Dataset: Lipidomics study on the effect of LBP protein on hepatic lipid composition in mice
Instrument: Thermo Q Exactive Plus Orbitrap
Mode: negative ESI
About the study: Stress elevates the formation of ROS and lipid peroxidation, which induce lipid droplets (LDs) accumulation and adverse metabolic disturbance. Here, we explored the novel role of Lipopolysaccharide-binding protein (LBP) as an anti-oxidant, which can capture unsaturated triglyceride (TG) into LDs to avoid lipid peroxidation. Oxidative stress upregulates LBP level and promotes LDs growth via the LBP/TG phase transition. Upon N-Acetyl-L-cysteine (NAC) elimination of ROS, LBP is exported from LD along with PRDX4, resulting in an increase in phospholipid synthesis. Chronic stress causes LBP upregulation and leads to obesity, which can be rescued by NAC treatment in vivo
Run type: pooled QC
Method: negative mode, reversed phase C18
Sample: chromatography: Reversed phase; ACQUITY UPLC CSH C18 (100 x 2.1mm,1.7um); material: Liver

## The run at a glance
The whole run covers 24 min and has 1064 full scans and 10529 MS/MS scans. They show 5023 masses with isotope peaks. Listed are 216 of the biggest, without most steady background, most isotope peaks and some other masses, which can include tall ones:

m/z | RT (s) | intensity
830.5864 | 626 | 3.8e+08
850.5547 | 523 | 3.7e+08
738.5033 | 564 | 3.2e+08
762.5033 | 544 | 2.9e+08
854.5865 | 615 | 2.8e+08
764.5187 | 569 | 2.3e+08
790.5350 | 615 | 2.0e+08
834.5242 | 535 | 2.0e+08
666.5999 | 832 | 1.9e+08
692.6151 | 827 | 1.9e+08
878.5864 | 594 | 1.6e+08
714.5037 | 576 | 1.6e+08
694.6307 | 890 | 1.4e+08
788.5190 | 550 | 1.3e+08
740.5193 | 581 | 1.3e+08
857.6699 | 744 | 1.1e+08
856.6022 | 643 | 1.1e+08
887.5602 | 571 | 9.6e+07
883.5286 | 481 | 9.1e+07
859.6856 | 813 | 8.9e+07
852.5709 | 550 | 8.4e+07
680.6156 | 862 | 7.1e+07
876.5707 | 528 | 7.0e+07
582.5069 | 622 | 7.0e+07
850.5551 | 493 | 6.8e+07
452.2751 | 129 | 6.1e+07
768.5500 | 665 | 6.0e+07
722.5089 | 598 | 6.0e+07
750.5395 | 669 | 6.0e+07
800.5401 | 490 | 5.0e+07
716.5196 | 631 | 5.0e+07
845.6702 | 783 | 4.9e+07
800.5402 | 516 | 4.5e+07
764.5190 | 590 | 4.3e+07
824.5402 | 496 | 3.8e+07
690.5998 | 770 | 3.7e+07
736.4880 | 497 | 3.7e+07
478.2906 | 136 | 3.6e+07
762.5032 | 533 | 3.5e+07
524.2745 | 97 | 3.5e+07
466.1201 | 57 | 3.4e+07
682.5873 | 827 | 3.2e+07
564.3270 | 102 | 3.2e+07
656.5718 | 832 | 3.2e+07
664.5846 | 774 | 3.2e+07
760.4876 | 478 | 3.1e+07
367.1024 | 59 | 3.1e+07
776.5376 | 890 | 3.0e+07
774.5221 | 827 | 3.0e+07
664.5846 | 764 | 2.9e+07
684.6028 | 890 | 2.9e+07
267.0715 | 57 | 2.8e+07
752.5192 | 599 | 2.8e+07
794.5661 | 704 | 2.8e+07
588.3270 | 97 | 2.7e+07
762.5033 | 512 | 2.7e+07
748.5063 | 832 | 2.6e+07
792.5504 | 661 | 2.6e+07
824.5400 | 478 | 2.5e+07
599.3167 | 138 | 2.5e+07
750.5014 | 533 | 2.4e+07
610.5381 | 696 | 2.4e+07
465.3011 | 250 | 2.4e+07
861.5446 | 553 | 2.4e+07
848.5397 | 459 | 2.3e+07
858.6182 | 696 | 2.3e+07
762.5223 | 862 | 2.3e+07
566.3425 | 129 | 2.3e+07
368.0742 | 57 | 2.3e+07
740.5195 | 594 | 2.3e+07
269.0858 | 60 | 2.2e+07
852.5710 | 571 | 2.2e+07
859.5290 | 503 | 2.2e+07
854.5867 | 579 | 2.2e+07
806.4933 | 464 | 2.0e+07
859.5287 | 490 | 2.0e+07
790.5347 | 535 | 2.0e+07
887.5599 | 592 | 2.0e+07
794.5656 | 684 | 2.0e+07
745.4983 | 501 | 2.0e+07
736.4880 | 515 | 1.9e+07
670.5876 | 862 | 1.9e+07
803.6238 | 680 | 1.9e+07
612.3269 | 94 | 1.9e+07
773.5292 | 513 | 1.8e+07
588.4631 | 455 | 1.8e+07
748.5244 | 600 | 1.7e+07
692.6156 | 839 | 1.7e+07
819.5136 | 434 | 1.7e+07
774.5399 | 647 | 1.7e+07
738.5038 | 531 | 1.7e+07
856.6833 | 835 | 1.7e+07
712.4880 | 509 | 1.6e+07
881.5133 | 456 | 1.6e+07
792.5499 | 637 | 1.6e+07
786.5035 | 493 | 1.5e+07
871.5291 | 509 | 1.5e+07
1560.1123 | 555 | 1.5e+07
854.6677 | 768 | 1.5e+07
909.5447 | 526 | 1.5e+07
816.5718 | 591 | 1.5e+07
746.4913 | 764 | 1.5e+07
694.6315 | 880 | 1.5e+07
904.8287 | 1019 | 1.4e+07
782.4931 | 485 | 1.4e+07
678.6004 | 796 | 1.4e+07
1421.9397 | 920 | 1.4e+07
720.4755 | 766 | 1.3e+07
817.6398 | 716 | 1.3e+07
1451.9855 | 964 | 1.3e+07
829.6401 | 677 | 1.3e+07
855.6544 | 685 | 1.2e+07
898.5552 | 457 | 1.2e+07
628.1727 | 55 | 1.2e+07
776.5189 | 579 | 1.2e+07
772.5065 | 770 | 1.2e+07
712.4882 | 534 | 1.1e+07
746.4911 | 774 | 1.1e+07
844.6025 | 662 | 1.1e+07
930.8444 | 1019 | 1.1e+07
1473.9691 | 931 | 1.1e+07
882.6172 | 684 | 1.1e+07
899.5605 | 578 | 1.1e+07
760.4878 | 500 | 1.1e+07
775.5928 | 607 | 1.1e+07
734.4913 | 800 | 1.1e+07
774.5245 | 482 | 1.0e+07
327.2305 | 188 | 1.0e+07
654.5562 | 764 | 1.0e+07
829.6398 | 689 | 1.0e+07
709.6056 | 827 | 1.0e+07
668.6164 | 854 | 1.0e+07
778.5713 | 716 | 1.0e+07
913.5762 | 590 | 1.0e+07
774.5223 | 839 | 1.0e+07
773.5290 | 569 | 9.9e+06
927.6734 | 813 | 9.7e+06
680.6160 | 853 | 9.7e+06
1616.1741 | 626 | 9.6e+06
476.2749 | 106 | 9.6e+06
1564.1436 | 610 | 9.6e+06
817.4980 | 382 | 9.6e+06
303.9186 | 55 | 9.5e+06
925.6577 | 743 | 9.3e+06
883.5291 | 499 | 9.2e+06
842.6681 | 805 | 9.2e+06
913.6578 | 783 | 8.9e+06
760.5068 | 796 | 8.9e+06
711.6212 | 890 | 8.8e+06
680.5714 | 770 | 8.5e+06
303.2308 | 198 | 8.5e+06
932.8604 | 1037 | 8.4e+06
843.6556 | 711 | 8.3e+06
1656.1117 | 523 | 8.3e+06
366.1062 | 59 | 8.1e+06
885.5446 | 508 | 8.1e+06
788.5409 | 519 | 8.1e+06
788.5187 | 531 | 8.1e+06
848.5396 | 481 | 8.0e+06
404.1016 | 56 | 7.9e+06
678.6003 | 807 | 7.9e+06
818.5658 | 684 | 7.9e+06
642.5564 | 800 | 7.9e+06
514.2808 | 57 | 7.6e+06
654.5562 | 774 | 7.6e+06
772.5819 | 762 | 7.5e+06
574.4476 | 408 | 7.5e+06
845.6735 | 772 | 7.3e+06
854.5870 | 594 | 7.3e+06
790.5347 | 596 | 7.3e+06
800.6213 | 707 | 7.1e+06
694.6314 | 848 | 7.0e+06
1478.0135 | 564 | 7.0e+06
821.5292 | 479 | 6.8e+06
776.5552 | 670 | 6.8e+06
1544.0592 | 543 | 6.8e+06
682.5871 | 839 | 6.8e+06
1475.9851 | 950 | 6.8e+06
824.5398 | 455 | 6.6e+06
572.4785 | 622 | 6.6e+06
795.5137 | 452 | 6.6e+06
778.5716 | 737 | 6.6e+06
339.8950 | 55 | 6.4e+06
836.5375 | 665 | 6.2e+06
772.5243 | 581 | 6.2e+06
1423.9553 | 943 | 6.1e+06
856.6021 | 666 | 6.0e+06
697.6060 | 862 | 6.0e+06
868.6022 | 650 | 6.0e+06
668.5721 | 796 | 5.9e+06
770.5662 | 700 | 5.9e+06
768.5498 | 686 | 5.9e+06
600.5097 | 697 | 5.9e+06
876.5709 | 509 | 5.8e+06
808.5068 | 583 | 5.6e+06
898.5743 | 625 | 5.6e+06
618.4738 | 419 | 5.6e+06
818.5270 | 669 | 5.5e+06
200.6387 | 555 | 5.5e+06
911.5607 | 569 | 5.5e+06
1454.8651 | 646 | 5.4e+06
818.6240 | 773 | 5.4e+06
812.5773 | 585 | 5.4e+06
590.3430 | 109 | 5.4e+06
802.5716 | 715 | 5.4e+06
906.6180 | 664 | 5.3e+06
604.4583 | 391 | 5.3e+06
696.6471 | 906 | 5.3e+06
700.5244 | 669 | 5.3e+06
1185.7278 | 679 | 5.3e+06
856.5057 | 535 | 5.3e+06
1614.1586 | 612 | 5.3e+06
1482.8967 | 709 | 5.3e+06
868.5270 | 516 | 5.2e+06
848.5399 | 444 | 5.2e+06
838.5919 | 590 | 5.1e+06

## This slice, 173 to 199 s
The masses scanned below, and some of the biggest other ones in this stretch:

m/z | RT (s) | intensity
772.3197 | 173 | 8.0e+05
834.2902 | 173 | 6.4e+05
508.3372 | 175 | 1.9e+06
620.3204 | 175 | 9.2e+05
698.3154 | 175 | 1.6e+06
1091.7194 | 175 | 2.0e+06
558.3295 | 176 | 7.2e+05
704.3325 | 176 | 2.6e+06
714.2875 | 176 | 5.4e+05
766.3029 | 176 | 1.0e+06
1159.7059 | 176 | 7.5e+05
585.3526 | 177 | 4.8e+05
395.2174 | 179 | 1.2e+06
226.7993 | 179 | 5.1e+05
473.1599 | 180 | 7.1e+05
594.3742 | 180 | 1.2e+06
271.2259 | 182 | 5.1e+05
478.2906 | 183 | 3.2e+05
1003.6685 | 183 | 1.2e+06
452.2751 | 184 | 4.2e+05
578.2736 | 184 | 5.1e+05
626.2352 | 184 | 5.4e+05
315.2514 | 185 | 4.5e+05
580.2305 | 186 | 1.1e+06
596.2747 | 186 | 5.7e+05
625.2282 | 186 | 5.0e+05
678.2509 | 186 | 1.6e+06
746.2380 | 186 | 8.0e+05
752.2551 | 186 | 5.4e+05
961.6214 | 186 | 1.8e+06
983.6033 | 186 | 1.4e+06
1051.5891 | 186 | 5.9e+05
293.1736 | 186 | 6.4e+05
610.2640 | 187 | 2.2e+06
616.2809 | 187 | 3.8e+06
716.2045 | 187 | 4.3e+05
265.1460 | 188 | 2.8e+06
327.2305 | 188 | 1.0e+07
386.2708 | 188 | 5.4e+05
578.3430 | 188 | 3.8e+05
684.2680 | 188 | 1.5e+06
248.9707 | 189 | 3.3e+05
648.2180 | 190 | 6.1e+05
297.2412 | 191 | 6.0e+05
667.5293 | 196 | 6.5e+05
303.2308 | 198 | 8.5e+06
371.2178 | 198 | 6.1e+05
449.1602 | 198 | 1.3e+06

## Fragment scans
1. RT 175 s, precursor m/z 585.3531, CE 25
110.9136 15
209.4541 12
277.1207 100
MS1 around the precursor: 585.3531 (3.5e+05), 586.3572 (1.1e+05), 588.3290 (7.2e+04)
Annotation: Tentative composition C30H53N2O7S-. This ion alone may not settle the call. (p = 0.71)

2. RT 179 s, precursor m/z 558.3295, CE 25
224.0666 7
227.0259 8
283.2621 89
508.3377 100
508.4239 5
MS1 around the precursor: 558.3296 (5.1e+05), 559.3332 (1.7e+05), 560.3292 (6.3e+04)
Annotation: Composition C26H54ClNO7P-; not identified further.

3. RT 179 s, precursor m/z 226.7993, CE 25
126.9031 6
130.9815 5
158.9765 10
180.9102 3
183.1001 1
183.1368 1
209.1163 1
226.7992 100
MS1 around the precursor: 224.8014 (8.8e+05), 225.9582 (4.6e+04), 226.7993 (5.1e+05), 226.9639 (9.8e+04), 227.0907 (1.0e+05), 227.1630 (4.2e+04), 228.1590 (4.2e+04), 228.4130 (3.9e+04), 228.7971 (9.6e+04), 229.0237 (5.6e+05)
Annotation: Reads as inorganic or metal-containing ion. (p = 0.80)

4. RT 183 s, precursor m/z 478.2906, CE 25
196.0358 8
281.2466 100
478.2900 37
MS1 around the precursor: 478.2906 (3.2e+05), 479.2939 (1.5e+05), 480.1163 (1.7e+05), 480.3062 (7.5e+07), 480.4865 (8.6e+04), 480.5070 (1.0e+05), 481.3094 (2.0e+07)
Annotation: Lipid: LPE 18:1 (C23H46NO7P, [M-H]-).
Peak formulas, by exact mass:
  m/z 196.0358 C5H11NO5P-
  m/z 281.2466 C18H33O2-
  m/z 478.2900 precursor

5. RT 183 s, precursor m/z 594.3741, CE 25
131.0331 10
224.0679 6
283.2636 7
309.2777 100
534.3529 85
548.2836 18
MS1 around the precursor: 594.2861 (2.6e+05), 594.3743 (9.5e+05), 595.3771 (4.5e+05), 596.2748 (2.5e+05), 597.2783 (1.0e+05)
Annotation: Lipid: LPC 20:1 (C28H56NO7P, [M+HCOO]-).
Peak formulas, by exact mass:
  m/z 131.0331 C5H7O4-
  m/z 224.0679 C7H15NO5P-
  m/z 309.2777 C20H37O2-
  m/z 534.3529 C27H53NO7P-

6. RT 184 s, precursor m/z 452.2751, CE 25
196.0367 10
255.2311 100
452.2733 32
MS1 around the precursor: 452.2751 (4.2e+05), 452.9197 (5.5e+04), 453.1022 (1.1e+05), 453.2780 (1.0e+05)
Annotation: [M-H]- of LPE 16:0, C21H44NO7P (rule-based lipid annotation). The spectrum gives chain length, not branching or attachment site.
Peak formulas, by exact mass:
  m/z 196.0367 C5H11NO5P-
  m/z 255.2311 C16H31O2-
  m/z 452.2733 precursor

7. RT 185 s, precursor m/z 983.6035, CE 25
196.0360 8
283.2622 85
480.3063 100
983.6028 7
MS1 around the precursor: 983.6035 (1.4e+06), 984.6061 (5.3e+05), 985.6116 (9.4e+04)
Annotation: Tentative composition C46H94N2NaO14P2-. This ion alone may not settle the call. (p = 0.89).
Peak formulas, by exact mass:
  m/z 283.2622 C18H35O2-
  m/z 983.6028 precursor

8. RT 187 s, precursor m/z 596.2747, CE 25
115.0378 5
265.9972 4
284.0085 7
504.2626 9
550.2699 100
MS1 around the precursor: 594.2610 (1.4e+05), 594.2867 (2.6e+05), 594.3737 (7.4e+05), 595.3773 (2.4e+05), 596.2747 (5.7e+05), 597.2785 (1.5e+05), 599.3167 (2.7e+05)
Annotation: No annotation.

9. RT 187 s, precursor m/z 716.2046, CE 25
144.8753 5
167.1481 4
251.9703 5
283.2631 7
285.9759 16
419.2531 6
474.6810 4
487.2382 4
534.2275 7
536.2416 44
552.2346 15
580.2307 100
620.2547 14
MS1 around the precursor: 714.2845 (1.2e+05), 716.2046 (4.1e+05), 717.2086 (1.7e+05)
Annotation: No confident match or formula.

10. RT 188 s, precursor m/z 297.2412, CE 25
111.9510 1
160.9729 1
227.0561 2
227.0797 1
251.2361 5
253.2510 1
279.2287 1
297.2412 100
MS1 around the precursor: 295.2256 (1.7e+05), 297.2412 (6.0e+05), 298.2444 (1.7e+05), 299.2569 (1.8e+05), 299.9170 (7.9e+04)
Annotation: Composition C18H33O3-; not identified further. A better scan would help confirm this. (p = 0.97).
Peak formulas, by exact mass:
  m/z 251.2361 C17H31O-
  m/z 253.2510 C17H33O-
  m/z 297.2412 precursor

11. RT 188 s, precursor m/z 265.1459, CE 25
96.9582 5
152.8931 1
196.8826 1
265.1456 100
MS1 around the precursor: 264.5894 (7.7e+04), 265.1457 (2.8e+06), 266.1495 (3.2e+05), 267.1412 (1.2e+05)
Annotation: Reads as inorganic or metal-containing ion. (p = 0.80)

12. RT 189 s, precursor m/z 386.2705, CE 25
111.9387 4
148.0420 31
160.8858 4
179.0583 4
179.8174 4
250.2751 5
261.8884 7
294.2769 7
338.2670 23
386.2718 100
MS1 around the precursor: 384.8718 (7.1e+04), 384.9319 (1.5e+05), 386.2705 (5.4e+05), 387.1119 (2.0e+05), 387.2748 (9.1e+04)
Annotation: [M-H]- of C21H41NO3S; probably Met-C16:0, CCCCCCCCCCCCCCCC(=O)NC(CCSC)C(=O)O or a near isomer. (p = 0.89).
Peak formulas, by exact mass:
  m/z 148.0420 C5H10NO2S-
  m/z 338.2670 C20H36NO3-
  m/z 386.2718 precursor

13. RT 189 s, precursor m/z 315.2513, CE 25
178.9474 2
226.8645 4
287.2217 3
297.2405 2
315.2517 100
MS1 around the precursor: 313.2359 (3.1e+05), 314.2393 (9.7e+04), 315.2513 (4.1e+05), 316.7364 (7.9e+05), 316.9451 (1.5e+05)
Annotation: Tentative composition C18H35O4-. A better scan would help confirm this.

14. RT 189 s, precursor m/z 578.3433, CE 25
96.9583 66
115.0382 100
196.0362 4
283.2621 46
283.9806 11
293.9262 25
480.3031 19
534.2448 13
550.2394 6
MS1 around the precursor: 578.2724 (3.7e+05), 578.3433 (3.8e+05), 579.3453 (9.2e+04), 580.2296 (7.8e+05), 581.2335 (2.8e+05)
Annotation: Tentative composition C28H53NO9P-. (p = 0.79).
Peak formulas, by exact mass:
  m/z 115.0382 C5H7O3-
  m/z 196.0362 C5H11NO5P-
  m/z 283.2621 C18H35O2-

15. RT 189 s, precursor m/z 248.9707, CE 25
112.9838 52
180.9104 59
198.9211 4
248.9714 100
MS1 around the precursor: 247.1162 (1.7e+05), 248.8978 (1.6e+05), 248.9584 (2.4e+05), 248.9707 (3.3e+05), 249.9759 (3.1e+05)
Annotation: Reads as inorganic or metal-containing ion. A better scan would help confirm this. (p = 0.78) The spectrum may be mixed.

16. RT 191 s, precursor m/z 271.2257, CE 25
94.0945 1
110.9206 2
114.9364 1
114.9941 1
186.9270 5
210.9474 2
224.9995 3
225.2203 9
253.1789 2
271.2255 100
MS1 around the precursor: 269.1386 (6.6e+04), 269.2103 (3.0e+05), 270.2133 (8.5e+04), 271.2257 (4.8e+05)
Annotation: Composition C16H31O3-; not identified further. A better scan would help confirm this.

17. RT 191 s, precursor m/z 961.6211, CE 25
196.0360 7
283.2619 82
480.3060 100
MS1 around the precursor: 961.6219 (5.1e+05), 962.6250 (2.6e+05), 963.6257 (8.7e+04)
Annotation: Composition C46H95N2O14P2-; not identified further. (p = 0.91). Likely class: Glycerophospholipids.
Peak formulas, by exact mass:
  m/z 196.0360 C5H11NO5P-
  m/z 283.2619 C18H35O2-
  m/z 480.3060 C23H47NO7P-

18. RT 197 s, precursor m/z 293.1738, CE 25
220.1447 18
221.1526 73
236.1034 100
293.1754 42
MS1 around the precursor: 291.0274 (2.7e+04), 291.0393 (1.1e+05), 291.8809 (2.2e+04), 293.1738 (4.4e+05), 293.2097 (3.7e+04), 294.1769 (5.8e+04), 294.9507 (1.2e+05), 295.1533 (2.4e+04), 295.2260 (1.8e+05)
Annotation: Composition C17H25O4-; not identified further. (p = 1.00).
Peak formulas, by exact mass:
  m/z 220.1447 C14H20O2-•
  m/z 221.1526 C14H21O2-
  m/z 236.1034 C13H16O4-•
  m/z 293.1754 precursor

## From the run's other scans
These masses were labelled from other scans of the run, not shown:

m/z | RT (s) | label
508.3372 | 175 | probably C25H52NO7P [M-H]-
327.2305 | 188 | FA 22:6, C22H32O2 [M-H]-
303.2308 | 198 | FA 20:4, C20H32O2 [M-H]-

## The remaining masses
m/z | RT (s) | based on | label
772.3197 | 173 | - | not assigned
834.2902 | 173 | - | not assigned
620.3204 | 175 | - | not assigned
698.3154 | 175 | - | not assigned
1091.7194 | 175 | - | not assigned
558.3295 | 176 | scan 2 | probably C26H54ClNO7P-
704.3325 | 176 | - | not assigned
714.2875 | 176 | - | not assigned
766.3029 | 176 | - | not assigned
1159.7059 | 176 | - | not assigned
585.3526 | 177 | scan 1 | tentatively C30H53N2O7S-
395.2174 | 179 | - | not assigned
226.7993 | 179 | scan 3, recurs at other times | probably an inorganic or metal-containing ion (perhaps background, or a peak's tail)
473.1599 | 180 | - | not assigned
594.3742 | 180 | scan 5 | LPC 20:1, C28H56NO7P [M+HCOO]-
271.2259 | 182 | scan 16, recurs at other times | probably C16H31O3- (perhaps background, or a peak's tail)
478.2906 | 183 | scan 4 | LPE 18:1, C23H46NO7P [M-H]-
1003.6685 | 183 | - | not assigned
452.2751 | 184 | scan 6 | LPE 16:0, C21H44NO7P [M-H]-
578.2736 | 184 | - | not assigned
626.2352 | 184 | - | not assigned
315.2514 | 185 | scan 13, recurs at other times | tentatively C18H35O4- (perhaps background, or a peak's tail)
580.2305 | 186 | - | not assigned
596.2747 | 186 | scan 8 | not assigned
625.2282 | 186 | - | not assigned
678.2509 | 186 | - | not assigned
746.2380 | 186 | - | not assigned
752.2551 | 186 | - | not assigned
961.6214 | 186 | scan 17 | C46H95N2O14P2-
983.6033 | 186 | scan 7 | tentatively C46H94N2NaO14P2-
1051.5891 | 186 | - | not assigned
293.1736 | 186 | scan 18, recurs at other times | C17H25O4- (perhaps background, or a peak's tail)
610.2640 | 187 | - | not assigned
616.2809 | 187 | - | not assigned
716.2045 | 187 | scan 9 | not assigned
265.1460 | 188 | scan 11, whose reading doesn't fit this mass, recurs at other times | not assigned (perhaps background, or a peak's tail)
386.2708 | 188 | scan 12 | likely Met-C16:0 or an isomer, C21H41NO3S [M-H]-
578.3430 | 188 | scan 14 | tentatively C28H53NO9P-
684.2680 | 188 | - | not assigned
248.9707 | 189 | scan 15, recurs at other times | probably an inorganic or metal-containing ion (perhaps background, or a peak's tail)
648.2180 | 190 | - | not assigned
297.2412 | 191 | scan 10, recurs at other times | probably C18H33O3- (perhaps background, or a peak's tail)
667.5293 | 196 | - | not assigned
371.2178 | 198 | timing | probably [M-H+HCOONa]- of the molecule that gives 303.2308 (FA 20:4)
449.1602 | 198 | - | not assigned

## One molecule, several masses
- At 198 s, 2 masses probably come from one molecule, FA 20:4 (C20H32O2): 303.2308 [M-H]- and 371.2178 [M-H+HCOONa]-.